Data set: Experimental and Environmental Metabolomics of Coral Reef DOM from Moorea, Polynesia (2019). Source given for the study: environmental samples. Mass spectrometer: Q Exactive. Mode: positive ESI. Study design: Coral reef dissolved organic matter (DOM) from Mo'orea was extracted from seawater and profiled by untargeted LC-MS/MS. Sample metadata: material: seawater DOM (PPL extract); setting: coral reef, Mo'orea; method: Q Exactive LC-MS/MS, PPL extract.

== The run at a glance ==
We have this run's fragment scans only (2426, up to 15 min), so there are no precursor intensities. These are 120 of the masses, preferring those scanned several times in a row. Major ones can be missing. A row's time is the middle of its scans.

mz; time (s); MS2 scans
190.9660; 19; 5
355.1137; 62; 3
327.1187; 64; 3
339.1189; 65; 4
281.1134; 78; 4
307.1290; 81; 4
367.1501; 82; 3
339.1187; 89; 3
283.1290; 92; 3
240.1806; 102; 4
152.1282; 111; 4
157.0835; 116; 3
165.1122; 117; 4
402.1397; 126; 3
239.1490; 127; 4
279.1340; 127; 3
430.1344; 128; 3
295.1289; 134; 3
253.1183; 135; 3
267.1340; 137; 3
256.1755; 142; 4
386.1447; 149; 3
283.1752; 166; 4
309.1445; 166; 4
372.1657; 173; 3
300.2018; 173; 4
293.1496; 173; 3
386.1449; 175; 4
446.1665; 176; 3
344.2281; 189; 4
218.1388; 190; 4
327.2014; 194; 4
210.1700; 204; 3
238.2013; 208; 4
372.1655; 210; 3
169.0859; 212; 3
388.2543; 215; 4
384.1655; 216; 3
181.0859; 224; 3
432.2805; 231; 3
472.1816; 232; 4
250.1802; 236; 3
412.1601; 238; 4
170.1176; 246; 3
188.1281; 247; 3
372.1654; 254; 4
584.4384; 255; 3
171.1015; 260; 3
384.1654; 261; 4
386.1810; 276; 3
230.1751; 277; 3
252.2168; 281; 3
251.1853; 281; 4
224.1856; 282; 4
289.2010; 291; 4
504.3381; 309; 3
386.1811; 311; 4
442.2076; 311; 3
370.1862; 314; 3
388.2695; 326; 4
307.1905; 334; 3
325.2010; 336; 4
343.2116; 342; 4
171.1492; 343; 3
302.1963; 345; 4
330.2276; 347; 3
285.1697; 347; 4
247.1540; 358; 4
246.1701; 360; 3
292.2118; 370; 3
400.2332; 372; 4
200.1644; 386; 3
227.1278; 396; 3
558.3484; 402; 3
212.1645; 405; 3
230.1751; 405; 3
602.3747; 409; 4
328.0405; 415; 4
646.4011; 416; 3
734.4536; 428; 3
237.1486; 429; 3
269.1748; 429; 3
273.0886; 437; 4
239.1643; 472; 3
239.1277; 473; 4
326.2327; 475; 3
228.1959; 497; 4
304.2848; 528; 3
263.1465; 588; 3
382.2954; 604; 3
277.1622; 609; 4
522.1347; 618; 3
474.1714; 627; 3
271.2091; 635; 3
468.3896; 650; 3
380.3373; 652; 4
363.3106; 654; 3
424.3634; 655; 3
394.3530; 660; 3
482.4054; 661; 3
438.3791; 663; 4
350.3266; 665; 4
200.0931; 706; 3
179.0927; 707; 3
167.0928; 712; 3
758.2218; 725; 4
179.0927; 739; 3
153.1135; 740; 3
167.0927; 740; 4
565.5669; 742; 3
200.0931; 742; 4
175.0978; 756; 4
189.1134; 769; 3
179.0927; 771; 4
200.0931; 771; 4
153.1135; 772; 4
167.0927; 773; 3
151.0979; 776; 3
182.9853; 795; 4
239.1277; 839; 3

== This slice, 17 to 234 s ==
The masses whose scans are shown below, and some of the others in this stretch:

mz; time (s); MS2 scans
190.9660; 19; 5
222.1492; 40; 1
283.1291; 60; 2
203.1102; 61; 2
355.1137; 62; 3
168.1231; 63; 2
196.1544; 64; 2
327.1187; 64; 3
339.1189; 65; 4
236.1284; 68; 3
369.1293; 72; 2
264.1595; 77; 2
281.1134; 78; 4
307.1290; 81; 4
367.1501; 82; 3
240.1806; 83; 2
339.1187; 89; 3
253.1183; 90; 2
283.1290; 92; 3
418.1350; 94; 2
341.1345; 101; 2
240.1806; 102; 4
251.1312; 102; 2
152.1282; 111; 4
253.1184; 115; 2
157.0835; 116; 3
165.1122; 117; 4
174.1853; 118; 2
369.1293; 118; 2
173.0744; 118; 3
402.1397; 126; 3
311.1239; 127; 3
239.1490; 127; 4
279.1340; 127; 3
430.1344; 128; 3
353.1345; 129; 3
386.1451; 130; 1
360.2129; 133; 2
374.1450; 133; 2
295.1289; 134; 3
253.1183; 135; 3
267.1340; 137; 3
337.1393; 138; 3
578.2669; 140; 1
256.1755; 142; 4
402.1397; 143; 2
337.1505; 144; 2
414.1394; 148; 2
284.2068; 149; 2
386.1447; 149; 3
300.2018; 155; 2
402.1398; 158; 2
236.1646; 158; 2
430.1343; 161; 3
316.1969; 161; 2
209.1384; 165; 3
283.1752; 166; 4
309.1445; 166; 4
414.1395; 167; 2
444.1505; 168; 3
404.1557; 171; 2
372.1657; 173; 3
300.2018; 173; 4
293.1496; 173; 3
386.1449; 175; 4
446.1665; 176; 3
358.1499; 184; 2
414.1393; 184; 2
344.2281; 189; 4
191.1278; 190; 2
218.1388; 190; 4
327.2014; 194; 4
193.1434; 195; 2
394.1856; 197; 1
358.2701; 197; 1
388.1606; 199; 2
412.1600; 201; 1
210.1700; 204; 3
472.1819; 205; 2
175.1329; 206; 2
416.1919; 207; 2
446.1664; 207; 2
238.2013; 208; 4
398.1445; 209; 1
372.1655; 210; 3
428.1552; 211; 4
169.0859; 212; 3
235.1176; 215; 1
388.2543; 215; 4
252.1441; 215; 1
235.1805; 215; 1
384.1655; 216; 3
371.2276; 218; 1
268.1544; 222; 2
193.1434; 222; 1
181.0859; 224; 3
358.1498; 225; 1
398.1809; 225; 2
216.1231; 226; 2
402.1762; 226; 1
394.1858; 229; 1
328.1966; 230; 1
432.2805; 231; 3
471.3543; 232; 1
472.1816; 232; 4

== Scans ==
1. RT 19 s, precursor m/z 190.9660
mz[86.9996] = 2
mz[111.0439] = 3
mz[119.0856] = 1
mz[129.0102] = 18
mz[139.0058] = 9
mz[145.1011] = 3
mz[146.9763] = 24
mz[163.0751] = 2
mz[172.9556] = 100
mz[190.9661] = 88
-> Ion C7H5Cl2O2+, likely [M+H]+ of C7H4Cl2O2; structure open. (p = 1.00).
Ranked candidates for C7H4Cl2O2 [M+H]+:
2,4-Dichlorobenzoic acid, O=C(O)c1ccc(Cl)cc1Cl: 30%
2,6-dichlorobenzoic acid, O=C(O)c1c(Cl)cccc1Cl: 10%
2,5-dichlorobenzoic acid, O=C(O)c1cc(Cl)ccc1Cl: 9%
3,4-dichlorobenzoic acid, O=C(O)c1ccc(Cl)c(Cl)c1: 5%
2,3-dichlorobenzoic acid, O=C(O)c1cccc(Cl)c1Cl: 5%
not listed: 41%
Assigned peaks:
m/z 190.9661 precursor
m/z 172.9556 C7H3Cl2O+ (H2O lost)
m/z 146.9763 C6H5Cl2+ (CO2 lost)

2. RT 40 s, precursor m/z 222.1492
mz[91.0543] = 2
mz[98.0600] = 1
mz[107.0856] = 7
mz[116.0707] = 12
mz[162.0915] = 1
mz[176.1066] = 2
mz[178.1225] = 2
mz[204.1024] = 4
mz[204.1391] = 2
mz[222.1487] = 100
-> Tentative composition C13H20NO2+. (p = 0.88).
Assigned peaks:
m/z 222.1487 precursor
m/z 204.1391 C13H18NO+ (H2O lost)
m/z 178.1225 C11H16NO+ (C2H4O lost)
m/z 176.1066 C11H14NO+ (C2H6O lost)
m/z 162.0915 C10H12NO+ (C3H8O lost)
m/z 116.0707 C5H10NO2+
m/z 107.0856 C8H11+
m/z 98.0600 C5H8NO+
m/z 91.0543 C7H7+

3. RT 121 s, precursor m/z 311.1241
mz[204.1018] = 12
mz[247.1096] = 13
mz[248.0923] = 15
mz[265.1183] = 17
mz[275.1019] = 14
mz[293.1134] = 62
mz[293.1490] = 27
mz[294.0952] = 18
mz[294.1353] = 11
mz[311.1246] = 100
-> Ion C14H19N2O6+, likely [M+H]+ of C14H18N2O6; structure open. (p = 0.85).
Assigned peaks:
m/z 311.1246 precursor
m/z 293.1134 C14H17N2O5+ (H2O lost)
m/z 275.1019 C14H15N2O4+ (2 H2O lost)
m/z 265.1183 C13H17N2O4+ (CH2O2 lost)
m/z 248.0923 C13H14NO4+ (CH5NO2 lost)
m/z 204.1018 C12H14NO2+

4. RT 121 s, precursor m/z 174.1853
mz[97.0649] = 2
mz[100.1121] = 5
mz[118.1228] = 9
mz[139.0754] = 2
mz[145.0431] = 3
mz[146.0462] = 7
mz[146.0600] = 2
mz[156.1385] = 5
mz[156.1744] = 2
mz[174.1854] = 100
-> Ion C10H24NO+, likely [M+H]+ of C10H23NO; structure open.

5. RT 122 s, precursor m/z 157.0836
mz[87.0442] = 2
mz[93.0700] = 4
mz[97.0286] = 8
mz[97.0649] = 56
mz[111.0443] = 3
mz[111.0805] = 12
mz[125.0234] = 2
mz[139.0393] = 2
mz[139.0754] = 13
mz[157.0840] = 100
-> Ion C6H14NaO3+, likely [M+Na]+ of C6H14O3; structure open. Another ion of the same compound would help confirm this. (p = 0.90).
Assigned peaks:
m/z 157.0840 precursor
m/z 97.0649 C6H9O+
m/z 87.0442 C4H7O2+

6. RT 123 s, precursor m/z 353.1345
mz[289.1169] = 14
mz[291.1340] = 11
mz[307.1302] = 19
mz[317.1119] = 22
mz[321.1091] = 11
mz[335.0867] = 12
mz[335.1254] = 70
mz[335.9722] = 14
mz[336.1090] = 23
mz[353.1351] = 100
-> Tentative composition C16H21N2O7+.

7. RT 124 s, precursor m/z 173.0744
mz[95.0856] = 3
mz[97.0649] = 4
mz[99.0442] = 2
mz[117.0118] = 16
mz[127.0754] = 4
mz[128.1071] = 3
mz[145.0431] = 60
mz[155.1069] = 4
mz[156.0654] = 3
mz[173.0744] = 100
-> Ion C7H13N2OS+, likely [M+H]+ of C7H12N2OS; structure open. (p = 0.76).
Assigned peaks:
m/z 173.0744 precursor
m/z 145.0431 C5H9N2OS+ (C2H4 lost)
m/z 117.0118 C3H5N2OS+ (C4H8 lost)
m/z 97.0649 C6H9O+ (CH4N2S lost)
m/z 95.0856 C7H11+ (H2N2OS lost)

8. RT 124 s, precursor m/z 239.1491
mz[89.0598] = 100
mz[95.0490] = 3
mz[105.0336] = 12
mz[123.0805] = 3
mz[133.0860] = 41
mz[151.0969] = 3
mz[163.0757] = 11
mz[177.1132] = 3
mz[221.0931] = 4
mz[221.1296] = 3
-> [M+H]+ of C10H22O6, probably pentaethylene glycol, OCCOCCOCCOCCOCCO. (p = 0.81).
Ranked candidates for C10H22O6 [M+H]+:
pentaethylene glycol, OCCOCCOCCOCCOCCO: 81%
not listed: 19%
Assigned peaks:
m/z 133.0860 C6H13O3+ from *CCOCCOCCO
m/z 105.0336 C7H5O+
m/z 89.0598 C4H9O2+ from *CCOCCO

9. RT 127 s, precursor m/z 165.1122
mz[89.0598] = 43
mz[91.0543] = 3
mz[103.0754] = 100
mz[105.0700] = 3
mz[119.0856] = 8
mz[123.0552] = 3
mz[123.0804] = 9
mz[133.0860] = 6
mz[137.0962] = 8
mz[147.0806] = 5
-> [M+H]+ of C7H16O4; a weak lead is Triethylene glycol monomethyl ether, COCCOCCOCCO or something close to it. (p = 0.51).
Ranked candidates for C7H16O4 [M+H]+:
Triethylene glycol monomethyl ether, COCCOCCOCCO: 10%
not listed: 90%
Assigned peaks:
m/z 133.0860 C6H13O3+ (CH4O lost)
m/z 103.0754 C5H11O2+ (C2H6O2 lost)
m/z 89.0598 C4H9O2+ (C3H8O2 lost)

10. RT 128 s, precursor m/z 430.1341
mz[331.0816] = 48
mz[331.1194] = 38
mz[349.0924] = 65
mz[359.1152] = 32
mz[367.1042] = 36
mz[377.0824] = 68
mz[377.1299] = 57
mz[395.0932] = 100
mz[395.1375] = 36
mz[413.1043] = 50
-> Ion C18H24NO11+, likely [M+NH4]+ of C18H20O11; structure open. (p = 0.94).
Assigned peaks:
m/z 349.0924 C17H17O8+
m/z 331.0816 C17H15O7+

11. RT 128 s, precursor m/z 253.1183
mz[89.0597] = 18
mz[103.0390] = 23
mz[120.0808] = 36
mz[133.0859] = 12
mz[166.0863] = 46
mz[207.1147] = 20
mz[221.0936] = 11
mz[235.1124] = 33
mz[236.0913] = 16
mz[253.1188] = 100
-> [M+H]+ of C12H16N2O4; a weak lead is Ser-phe, NC(CO)C(=O)NC(Cc1ccccc1)C(=O)O or something close to it. (p = 0.57).
Assigned peaks:
m/z 253.1188 precursor
m/z 236.0913 C12H14NO4+ (NH3 lost)
m/z 166.0863 C9H12NO2+ (C3H5NO2 lost)
m/z 133.0859 C6H13O3+
m/z 120.0808 C8H10N+
m/z 103.0390 C4H7O3+
m/z 89.0597 C4H9O2+

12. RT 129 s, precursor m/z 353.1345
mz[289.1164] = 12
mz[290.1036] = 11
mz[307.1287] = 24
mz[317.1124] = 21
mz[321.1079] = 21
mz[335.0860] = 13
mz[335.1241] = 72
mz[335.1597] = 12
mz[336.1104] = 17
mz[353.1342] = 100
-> Composition C16H21N2O7+; not identified further. This scan alone may not settle the call. (p = 0.93).
Assigned peaks:
m/z 353.1342 precursor
m/z 335.1241 C16H19N2O6+ (H2O lost)
m/z 321.1079 C15H17N2O6+ (CH4O lost)
m/z 307.1287 C15H19N2O5+ (CH2O2 lost)
m/z 289.1164 C12H19NO7+•

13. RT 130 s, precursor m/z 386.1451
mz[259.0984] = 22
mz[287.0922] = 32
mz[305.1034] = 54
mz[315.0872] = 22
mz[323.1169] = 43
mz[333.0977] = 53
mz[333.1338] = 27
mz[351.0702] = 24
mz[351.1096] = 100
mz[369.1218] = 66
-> Composition C17H24NO9+; not identified further. This scan alone may not settle the call.

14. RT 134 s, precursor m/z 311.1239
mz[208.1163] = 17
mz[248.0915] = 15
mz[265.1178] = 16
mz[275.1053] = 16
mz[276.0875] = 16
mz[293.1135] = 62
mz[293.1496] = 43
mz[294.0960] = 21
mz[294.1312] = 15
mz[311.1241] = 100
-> Ion C14H19N2O6+, likely [M+H]+ of C14H18N2O6; structure open. (p = 0.82).
Assigned peaks:
m/z 311.1241 precursor
m/z 293.1135 C14H17N2O5+ (H2O lost)
m/z 276.0875 C14H14NO5+ (H2O + NH3 lost)
m/z 265.1178 C13H17N2O4+ (CH2O2 lost)
m/z 248.0915 C13H14NO4+ (CH5NO2 lost)

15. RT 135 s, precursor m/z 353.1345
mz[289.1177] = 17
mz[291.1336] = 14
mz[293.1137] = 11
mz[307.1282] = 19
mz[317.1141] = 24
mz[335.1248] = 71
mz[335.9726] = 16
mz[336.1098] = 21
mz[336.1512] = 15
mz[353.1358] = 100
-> Tentative composition C16H21N2O7+. (p = 0.60).
Assigned peaks:
m/z 353.1358 precursor
m/z 335.1248 C16H19N2O6+ (H2O lost)
m/z 317.1141 C16H17N2O5+ (2 H2O lost)
m/z 307.1282 C15H19N2O5+ (CH2O2 lost)
m/z 293.1137 C14H17N2O5+ (C2H4O2 lost)
m/z 291.1336 C15H19N2O4+ (CH2O3 lost)
m/z 289.1177 C15H17N2O4+ (CH2O2 + H2O lost)

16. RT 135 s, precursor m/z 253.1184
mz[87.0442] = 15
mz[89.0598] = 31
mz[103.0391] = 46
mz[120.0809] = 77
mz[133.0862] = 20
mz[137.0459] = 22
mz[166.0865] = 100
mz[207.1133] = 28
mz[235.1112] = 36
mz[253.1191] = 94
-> [M+H]+ of C12H16N2O4; a weak lead is Ser-phe, NC(CO)C(=O)NC(Cc1ccccc1)C(=O)O or something close to it. (p = 0.57).
Assigned peaks:
m/z 253.1191 precursor
m/z 207.1133 C11H15N2O2+ (CH2O2 lost)
m/z 166.0865 C9H12NO2+ (C3H5NO2 lost)
m/z 133.0862 C6H13O3+
m/z 120.0809 C8H10N+
m/z 103.0391 C4H7O3+
m/z 89.0598 C4H9O2+
m/z 87.0442 C4H7O2+

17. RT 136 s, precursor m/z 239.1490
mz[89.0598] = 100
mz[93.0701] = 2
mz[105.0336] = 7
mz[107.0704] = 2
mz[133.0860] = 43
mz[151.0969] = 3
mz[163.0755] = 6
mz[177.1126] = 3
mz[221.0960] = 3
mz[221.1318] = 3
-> [M+H]+ of C10H22O6, probably pentaethylene glycol, OCCOCCOCCOCCOCCO. (p = 0.83).
Ranked candidates for C10H22O6 [M+H]+:
pentaethylene glycol, OCCOCCOCCOCCOCCO: 83%
not listed: 17%
Assigned peaks:
m/z 133.0860 C6H13O3+ from *CCOCCOCCO
m/z 105.0336 C7H5O+
m/z 89.0598 C4H9O2+ from *CCOCCO

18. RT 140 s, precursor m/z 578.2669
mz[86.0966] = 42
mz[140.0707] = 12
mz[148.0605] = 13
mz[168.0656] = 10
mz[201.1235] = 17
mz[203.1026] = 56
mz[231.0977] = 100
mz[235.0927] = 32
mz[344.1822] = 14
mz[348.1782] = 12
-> Ion C23H40N5O12+, likely [M+H]+ of C23H39N5O12; structure open. (p = 1.00). Likely class: Carboxylic acids and derivatives.
Assigned peaks:
m/z 344.1822 C15H26N3O6+
m/z 235.0927 C8H15N2O6+
m/z 231.0977 C9H15N2O5+
m/z 203.1026 C8H15N2O4+
m/z 201.1235 C9H17N2O3+
m/z 168.0656 C8H10NO3+
m/z 148.0605 C5H10NO4+
m/z 140.0707 C7H10NO2+
m/z 86.0966 C5H12N+

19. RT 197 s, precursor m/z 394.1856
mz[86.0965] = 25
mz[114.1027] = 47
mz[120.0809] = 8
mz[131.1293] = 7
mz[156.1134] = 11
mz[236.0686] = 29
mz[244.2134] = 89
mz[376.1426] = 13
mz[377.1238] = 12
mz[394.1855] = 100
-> Small ions: 156.1134 C7H14N3O+, 131.1293 C5H15N4+, 120.0809 C8H10N+, 114.1027 C5H12N3+, 86.0965 C5H12N+. Commonly read as 86.0965 (leucine or isoleucine immonium), though other structures fit.

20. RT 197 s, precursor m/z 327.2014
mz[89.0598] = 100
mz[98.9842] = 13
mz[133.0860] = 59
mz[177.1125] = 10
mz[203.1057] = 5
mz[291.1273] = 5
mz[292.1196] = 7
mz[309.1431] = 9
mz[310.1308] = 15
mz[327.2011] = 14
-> [M+H]+ of C14H30O8; a weak lead is heptaethylene glycol, OCCOCCOCCOCCOCCOCCOCCO or something close to it. (p = 0.67).
Ranked candidates for C14H30O8 [M+H]+:
heptaethylene glycol, OCCOCCOCCOCCOCCOCCOCCO: 13%
not listed: 87%
Assigned peaks:
m/z 327.2011 precursor
m/z 177.1125 C8H17O4+
m/z 133.0860 C6H13O3+
m/z 89.0598 C4H9O2+

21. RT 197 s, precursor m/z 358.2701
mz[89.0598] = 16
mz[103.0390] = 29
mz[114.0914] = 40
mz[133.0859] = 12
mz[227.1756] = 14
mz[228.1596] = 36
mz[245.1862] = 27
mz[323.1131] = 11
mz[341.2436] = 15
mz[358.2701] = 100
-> [M+H]+ of C18H35N3O4; best candidate, uncertain: 6-[6-(6-aminohexanoylamino)hexanoylamino]hexanoic acid, NCCCCCC(=O)NCCCCCC(=O)NCCCCCC(=O)O. (p = 0.68).
Ranked candidates for C18H35N3O4 [M+H]+:
6-[6-(6-aminohexanoylamino)hexanoylamino]hexanoic acid, NCCCCCC(=O)NCCCCCC(=O)NCCCCCC(=O)O: 68%
not listed: 32%
Assigned peaks:
m/z 358.2701 precursor
m/z 341.2436 C18H33N2O4+ (NH3 lost)
m/z 245.1862 C12H25N2O3+
m/z 228.1596 C12H22NO3+
m/z 227.1756 C12H23N2O2+
m/z 114.0914 C6H12NO+
m/z 103.0390 C4H7O3+

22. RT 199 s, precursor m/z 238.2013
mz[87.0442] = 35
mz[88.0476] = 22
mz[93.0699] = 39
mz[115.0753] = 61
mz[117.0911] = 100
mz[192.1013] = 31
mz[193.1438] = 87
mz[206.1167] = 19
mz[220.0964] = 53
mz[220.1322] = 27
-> Ion C11H28NO4+, likely [M+NH4]+ of C11H24O4; structure open. This scan alone may not settle the call. (p = 0.76).
Assigned peaks:
m/z 193.1438 C9H21O4+ (C2H7N lost)
m/z 117.0911 C6H13O2+
m/z 115.0753 C6H11O2+
m/z 93.0699 C7H9+
m/z 87.0442 C4H7O2+

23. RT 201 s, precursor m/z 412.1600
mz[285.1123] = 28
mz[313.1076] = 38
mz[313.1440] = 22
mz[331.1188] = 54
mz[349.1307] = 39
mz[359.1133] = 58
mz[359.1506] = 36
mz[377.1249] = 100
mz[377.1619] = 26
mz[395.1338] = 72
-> Composition C19H26NO9+; not identified further. (p = 0.99).
Assigned peaks:
m/z 395.1338 C19H23O9+ (NH3 lost)
m/z 359.1133 C19H19O7+ (2 H2O + NH3 lost)
m/z 331.1188 C18H19O6+
m/z 313.1076 C18H17O5+
m/z 285.1123 C17H17O4+

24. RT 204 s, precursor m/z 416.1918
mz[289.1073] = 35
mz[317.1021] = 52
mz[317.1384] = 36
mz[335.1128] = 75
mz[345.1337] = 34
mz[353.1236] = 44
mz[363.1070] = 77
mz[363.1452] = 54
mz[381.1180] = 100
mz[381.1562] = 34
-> Ion C19H30NO9+, likely [M+NH4]+ of C19H26O9; structure open. (p = 0.96).
Assigned peaks:
m/z 363.1452 C19H23O7+ (2 H2O + NH3 lost)
m/z 353.1236 C17H21O8+
m/z 345.1337 C19H21O6+
m/z 335.1128 C17H19O7+
m/z 317.1384 C18H21O5+
m/z 317.1021 C17H17O6+
m/z 289.1073 C16H17O5+

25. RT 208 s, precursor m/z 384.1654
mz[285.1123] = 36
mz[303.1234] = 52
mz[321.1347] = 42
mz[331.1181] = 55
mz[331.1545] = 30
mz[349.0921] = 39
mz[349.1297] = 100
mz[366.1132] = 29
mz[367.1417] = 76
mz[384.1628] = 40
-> Ion C18H26NO8+, likely [M+NH4]+ of C18H22O8; structure open. (p = 0.99).
Assigned peaks:
m/z 384.1628 precursor
m/z 331.1181 C18H19O6+ (2 H2O + NH3 lost)
m/z 303.1234 C17H19O5+
m/z 285.1123 C17H17O4+

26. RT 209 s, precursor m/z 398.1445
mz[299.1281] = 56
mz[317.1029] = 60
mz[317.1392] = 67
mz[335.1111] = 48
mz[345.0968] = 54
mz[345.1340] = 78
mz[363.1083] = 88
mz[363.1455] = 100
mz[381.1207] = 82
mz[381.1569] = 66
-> Composition C18H24NO9+; not identified further.

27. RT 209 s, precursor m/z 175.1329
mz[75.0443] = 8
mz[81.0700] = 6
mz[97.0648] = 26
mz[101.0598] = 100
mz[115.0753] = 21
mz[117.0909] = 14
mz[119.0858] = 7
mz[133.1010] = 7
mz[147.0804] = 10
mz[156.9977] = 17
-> Ion C9H19O3+, likely [M+H]+ of C9H18O3; structure open. (p = 0.90).
Assigned peaks:
m/z 117.0909 C6H13O2+ (C3H6O lost)
m/z 115.0753 C6H11O2+ (C3H8O lost)
m/z 101.0598 C5H9O2+ (C4H10O lost)
m/z 97.0648 C6H9O+
m/z 81.0700 C6H9+
m/z 75.0443 C3H7O2+

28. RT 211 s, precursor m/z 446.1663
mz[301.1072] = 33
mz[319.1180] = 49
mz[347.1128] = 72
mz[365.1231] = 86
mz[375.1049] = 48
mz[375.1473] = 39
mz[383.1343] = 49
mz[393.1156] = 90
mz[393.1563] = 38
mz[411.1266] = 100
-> Composition C19H28NO11+; not identified further. (p = 0.95).
Assigned peaks:
m/z 383.1343 C18H23O9+ (CH5NO2 lost)
m/z 365.1231 C18H21O8+
m/z 347.1128 C18H19O7+
m/z 319.1180 C17H19O6+
m/z 301.1072 C17H17O5+

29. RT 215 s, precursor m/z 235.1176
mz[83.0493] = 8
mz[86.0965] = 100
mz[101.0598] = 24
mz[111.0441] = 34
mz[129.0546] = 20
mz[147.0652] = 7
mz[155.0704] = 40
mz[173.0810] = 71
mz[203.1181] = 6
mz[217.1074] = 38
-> Losses from the precursor: H2O to 217.1074. Small ions: 173.0810 C8H13O4+, 147.0652 C6H11O4+, 129.0546 C6H9O3+, 101.0598 C5H9O2+, 86.0965 C5H12N+, 83.0493 C5H7O+. Commonly read as 86.0965 (leucine or isoleucine immonium), though other structures fit.

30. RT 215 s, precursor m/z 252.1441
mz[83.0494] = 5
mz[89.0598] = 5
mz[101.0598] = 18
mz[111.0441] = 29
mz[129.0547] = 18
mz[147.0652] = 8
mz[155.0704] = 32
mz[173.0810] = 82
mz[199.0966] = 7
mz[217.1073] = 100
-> [M+NH4]+ of C10H18O6; best candidate, uncertain: 6-[2-(2-hydroxyethoxy)ethoxy]-6-oxohexanoic acid, O=C(O)CCCCC(=O)OCCOCCO. (p = 0.64).
Ranked candidates for C10H18O6 [M+NH4]+:
6-[2-(2-hydroxyethoxy)ethoxy]-6-oxohexanoic acid, O=C(O)CCCCC(=O)OCCOCCO: 64%
bis(2-hydroxyethyl) hexanedioate, O=C(CCCCC(=O)OCCO)OCCO: 15%
not listed: 21%
Assigned peaks:
m/z 217.1073 C10H17O5+ (H2O + NH3 lost)
m/z 199.0966 C10H15O4+ (2 H2O + NH3 lost)
m/z 173.0810 C8H13O4+
m/z 155.0704 C8H11O3+
m/z 147.0652 C6H11O4+
m/z 129.0547 C6H9O3+
m/z 111.0441 C6H7O2+
m/z 101.0598 C5H9O2+
m/z 89.0598 C4H9O2+
m/z 83.0494 C5H7O+

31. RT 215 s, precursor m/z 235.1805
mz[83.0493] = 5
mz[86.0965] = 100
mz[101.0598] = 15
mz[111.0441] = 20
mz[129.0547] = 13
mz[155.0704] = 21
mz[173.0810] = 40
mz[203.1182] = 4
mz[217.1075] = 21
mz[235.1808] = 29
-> Ion C14H23N2O+, likely [M+H]+ of C14H22N2O; structure open. Much of the strong signal is not assigned to this ion.

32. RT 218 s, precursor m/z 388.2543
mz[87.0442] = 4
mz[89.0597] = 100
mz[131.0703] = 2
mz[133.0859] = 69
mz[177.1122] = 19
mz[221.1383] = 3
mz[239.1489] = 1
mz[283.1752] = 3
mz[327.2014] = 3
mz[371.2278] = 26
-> Octaethylene glycol, OCCOCCOCCOCCOCCOCCOCCOCCO; C16H34O9, [M+NH4]+. No standard was run. (p = 0.91).
Ranked candidates for C16H34O9 [M+NH4]+:
Octaethylene glycol, OCCOCCOCCOCCOCCOCCOCCOCCO: 91%
not listed: 9%
Assigned peaks:
m/z 371.2278 C16H35O9+ (NH3 lost)
m/z 177.1122 C8H17O4+ from *CCOCCOCCOCCO
m/z 133.0859 C6H13O3+ from *CCOCCOCCO
m/z 89.0597 C4H9O2+ from *CCOCCO
m/z 87.0442 C4H7O2+

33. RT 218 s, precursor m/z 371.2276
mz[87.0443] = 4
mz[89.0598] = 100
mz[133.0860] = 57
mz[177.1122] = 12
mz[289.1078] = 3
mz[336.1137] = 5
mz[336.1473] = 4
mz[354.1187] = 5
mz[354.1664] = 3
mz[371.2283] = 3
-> Appears at about the same time as scan 32, and the two masses fit one molecule, C16H34O9, as [M+NH4]+ there and [M+H]+ here. [M+H]+ of C16H34O9; best candidate, uncertain: Octaethylene glycol, OCCOCCOCCOCCOCCOCCOCCOCCO. (p = 0.65).
Ranked candidates for C16H34O9 [M+H]+:
Octaethylene glycol, OCCOCCOCCOCCOCCOCCOCCOCCO: 65%
not listed: 35%
Assigned peaks:
m/z 371.2283 precursor
m/z 177.1122 C8H17O4+
m/z 133.0860 C6H13O3+
m/z 89.0598 C4H9O2+
m/z 87.0443 C4H7O2+

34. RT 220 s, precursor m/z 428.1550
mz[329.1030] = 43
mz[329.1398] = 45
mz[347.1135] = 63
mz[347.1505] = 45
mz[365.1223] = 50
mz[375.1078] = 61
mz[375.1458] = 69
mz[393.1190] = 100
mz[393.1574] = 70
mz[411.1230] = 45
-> Ion C19H26NO10+, likely [M+NH4]+ of C19H22O10; structure open. (p = 0.89).
Assigned peaks:
m/z 393.1190 C19H21O9+ (H2O + NH3 lost)
m/z 375.1078 C19H19O8+ (2 H2O + NH3 lost)
m/z 365.1223 C18H21O8+ (CH5NO2 lost)
m/z 347.1135 C18H19O7+
m/z 329.1030 C18H17O6+

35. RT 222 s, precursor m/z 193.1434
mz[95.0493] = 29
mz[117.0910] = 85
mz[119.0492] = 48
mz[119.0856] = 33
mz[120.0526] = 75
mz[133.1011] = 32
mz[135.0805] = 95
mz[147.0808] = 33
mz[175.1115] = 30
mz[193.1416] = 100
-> Small ions: 117.0910 C6H13O2+.

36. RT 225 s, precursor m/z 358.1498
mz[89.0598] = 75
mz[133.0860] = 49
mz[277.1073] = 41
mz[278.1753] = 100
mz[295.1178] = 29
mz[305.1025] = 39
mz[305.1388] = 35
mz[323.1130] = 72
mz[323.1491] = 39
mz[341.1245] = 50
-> Ion C16H24NO8+, likely [M+NH4]+ of C16H20O8; structure open. (p = 0.98).
Assigned peaks:
m/z 323.1130 C16H19O7+ (H2O + NH3 lost)
m/z 305.1025 C16H17O6+ (2 H2O + NH3 lost)
m/z 295.1178 C15H19O6+ (CH5NO2 lost)
m/z 277.1073 C15H17O5+
m/z 133.0860 C6H13O3+
m/z 89.0598 C4H9O2+

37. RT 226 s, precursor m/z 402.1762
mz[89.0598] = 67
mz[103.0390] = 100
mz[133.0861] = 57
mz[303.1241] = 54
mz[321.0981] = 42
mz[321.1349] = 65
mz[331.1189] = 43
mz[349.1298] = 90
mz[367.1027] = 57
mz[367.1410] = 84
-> Ion C18H28NO9+, likely [M+NH4]+ of C18H24O9; structure open.

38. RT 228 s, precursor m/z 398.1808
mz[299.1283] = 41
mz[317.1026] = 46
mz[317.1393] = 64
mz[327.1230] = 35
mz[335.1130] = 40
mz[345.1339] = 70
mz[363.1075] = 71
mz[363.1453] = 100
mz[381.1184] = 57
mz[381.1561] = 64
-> Ion C19H28NO8+, likely [M+NH4]+ of C19H24O8; structure open. (p = 0.99).
Assigned peaks:
m/z 345.1339 C19H21O6+ (2 H2O + NH3 lost)
m/z 335.1130 C17H19O7+
m/z 327.1230 C19H19O5+
m/z 317.1393 C18H21O5+
m/z 317.1026 C17H17O6+
m/z 299.1283 C18H19O4+

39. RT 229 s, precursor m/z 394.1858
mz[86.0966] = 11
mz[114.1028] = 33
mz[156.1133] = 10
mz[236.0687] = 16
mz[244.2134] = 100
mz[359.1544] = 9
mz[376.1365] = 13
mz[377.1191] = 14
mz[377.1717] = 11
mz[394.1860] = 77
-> Tentative composition C20H28NO7+. Another ion of the same compound would help confirm this.

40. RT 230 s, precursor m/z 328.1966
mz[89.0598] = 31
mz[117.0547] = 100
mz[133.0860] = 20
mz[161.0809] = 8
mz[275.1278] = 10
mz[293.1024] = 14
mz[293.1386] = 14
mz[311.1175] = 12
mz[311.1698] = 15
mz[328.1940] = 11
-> [M+NH4]+ of C13H26O8; a weak lead is COC(=O)COCCOCCOCCOCCOCCO or something close to it. (p = 0.52).
Ranked candidates for C13H26O8 [M+NH4]+:
COC(=O)COCCOCCOCCOCCOCCO: 24%
not listed: 76%
Assigned peaks:
m/z 328.1940 precursor
m/z 311.1698 C13H27O8+ (NH3 lost)
m/z 161.0809 C7H13O4+
m/z 133.0860 C6H13O3+
m/z 117.0547 C5H9O3+
m/z 89.0598 C4H9O2+

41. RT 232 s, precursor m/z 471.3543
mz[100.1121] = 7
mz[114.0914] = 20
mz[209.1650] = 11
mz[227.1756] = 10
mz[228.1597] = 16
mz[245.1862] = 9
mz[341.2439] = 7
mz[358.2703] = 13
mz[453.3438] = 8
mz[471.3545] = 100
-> [M+H]+ of C24H46N4O5; best candidate, uncertain: NCCCCCC(=O)NCCCCCC(=O)NCCCCCC(=O)NCCCCCC(=O)O. (p = 0.59).
Ranked candidates for C24H46N4O5 [M+H]+:
NCCCCCC(=O)NCCCCCC(=O)NCCCCCC(=O)NCCCCCC(=O)O: 59%
not listed: 41%
Assigned peaks:
m/z 471.3545 precursor
m/z 453.3438 C24H45N4O4+ (H2O lost)
m/z 358.2703 C18H36N3O4+
m/z 341.2439 C18H33N2O4+
m/z 245.1862 C12H25N2O3+
m/z 228.1597 C12H22NO3+
m/z 227.1756 C12H23N2O2+
m/z 209.1650 C12H21N2O+
m/z 114.0914 C6H12NO+
m/z 100.1121 C6H14N+

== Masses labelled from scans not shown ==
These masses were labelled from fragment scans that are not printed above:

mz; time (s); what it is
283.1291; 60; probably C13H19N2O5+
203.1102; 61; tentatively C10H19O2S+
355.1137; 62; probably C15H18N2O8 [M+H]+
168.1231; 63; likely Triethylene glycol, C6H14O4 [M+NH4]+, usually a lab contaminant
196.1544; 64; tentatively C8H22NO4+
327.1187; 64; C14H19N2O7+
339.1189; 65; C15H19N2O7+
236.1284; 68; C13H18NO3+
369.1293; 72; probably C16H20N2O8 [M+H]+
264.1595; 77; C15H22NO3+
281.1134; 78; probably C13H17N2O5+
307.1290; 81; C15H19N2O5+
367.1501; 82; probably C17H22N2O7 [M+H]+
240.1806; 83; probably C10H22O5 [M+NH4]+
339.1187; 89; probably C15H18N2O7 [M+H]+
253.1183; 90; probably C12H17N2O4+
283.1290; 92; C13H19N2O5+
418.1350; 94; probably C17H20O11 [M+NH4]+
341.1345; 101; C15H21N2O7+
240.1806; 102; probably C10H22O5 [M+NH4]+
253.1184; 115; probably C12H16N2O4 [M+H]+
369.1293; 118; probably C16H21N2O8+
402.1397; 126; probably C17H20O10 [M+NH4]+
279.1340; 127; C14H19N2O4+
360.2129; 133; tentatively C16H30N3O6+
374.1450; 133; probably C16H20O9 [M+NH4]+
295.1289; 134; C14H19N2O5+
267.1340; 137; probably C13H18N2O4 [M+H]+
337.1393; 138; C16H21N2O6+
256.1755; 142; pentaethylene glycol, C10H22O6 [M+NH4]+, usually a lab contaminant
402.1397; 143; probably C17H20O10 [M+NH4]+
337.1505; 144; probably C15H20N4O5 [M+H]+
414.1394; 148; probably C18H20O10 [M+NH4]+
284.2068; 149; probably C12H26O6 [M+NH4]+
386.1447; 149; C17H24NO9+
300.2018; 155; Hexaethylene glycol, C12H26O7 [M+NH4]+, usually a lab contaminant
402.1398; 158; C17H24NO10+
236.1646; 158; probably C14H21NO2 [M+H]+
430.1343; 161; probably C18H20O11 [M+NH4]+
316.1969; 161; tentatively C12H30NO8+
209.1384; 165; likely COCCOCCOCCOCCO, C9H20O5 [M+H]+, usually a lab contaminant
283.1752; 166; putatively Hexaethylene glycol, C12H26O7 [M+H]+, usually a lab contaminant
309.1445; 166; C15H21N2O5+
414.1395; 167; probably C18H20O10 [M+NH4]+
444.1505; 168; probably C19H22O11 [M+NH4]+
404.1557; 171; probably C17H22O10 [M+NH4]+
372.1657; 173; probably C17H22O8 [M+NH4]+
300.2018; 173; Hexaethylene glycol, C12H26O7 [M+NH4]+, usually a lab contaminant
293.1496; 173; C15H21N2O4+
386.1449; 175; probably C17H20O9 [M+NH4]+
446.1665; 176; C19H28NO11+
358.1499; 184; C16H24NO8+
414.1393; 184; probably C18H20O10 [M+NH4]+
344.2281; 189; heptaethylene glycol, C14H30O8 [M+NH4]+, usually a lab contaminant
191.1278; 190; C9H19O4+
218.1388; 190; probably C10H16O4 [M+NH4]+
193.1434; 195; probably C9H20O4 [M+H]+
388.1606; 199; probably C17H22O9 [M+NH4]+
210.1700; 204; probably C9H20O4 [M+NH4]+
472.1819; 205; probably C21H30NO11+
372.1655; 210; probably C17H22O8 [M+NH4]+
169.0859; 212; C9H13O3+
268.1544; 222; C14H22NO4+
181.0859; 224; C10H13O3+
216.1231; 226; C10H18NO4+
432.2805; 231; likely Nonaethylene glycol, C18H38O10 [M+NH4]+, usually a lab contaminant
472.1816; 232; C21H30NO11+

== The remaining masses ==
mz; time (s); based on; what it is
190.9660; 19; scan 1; probably C7H4Cl2O2 [M+H]+
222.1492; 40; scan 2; tentatively C13H20NO2+
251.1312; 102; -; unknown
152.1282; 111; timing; probably [M+NH4]+ of the molecule that gives 157.0835 (C6H14O3)
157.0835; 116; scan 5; probably C6H14O3 [M+Na]+
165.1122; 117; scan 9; tentatively Triethylene glycol monomethyl ether or an isomer, C7H16O4 [M+H]+, usually a lab contaminant
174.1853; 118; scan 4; probably C10H23NO [M+H]+
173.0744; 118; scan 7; probably C7H12N2OS [M+H]+
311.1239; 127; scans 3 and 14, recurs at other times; probably C14H18N2O6 [M+H]+ (perhaps background, or a peak's tail)
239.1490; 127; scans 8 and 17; likely pentaethylene glycol, C10H22O6 [M+H]+, usually a lab contaminant
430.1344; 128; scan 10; probably C18H20O11 [M+NH4]+
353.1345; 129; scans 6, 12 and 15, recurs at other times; tentatively C16H21N2O7+ (perhaps background, or a peak's tail)
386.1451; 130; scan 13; probably C17H24NO9+
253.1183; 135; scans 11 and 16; tentatively Ser-phe or an isomer, C12H16N2O4 [M+H]+
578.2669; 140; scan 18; probably C23H39N5O12 [M+H]+
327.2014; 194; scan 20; tentatively heptaethylene glycol or an isomer, C14H30O8 [M+H]+, usually a lab contaminant
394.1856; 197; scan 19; unknown
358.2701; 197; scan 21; tentatively 6-[6-(6-aminohexanoylamino)hexanoylamino]hexanoic acid, C18H35N3O4 [M+H]+, usually a lab contaminant
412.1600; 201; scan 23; C19H26NO9+
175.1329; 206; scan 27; probably C9H18O3 [M+H]+
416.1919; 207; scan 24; probably C19H26O9 [M+NH4]+
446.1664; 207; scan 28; C19H28NO11+
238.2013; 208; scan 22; probably C11H24O4 [M+NH4]+
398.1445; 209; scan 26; probably C18H24NO9+
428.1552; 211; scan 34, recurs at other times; probably C19H22O10 [M+NH4]+ (perhaps background, or a peak's tail)
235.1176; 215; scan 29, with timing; probably [M+H]+ of the molecule that gives 252.1441 (C10H18O6), usually a lab contaminant
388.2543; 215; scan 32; Octaethylene glycol, C16H34O9 [M+NH4]+, usually a lab contaminant
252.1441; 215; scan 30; tentatively 6-[2-(2-hydroxyethoxy)ethoxy]-6-oxohexanoic acid, C10H18O6 [M+NH4]+, usually a lab contaminant
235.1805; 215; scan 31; probably C14H22N2O [M+H]+ (the spectrum may be mixed)
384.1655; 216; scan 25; probably C18H22O8 [M+NH4]+
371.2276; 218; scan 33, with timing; probably [M+H]+ of the molecule that gives 388.2543 (Octaethylene glycol), usually a lab contaminant
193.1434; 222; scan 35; unknown
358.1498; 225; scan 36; probably C16H20O8 [M+NH4]+
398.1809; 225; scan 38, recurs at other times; probably C19H24O8 [M+NH4]+ (perhaps background, or a peak's tail)
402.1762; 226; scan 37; probably C18H24O9 [M+NH4]+
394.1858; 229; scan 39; tentatively C20H28NO7+
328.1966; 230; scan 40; tentatively COC(=O)COCCOCCOCCOCCOCCO or an isomer, C13H26O8 [M+NH4]+, usually a lab contaminant
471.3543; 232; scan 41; tentatively NCCCCCC(=O)NCCCCCC(=O)NCCCCCC(=O)NCCCCCC(=O)O, C24H46N4O5 [M+H]+, usually a lab contaminant

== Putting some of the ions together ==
- At 116 s, 2 masses probably come from one molecule, C6H14O3: 157.0835 [M+Na]+ and 152.1282 [M+NH4]+.
- At 215 s, 2 masses probably come from one molecule, Octaethylene glycol (C16H34O9), usually a lab contaminant: 388.2543 [M+NH4]+ and 371.2276 [M+H]+.
- At 215 s, 2 masses probably come from one molecule, tentatively 6-[2-(2-hydroxyethoxy)ethoxy]-6-oxohexanoic acid (C10H18O6), usually a lab contaminant: 252.1441 [M+NH4]+ and 235.1176 [M+H]+.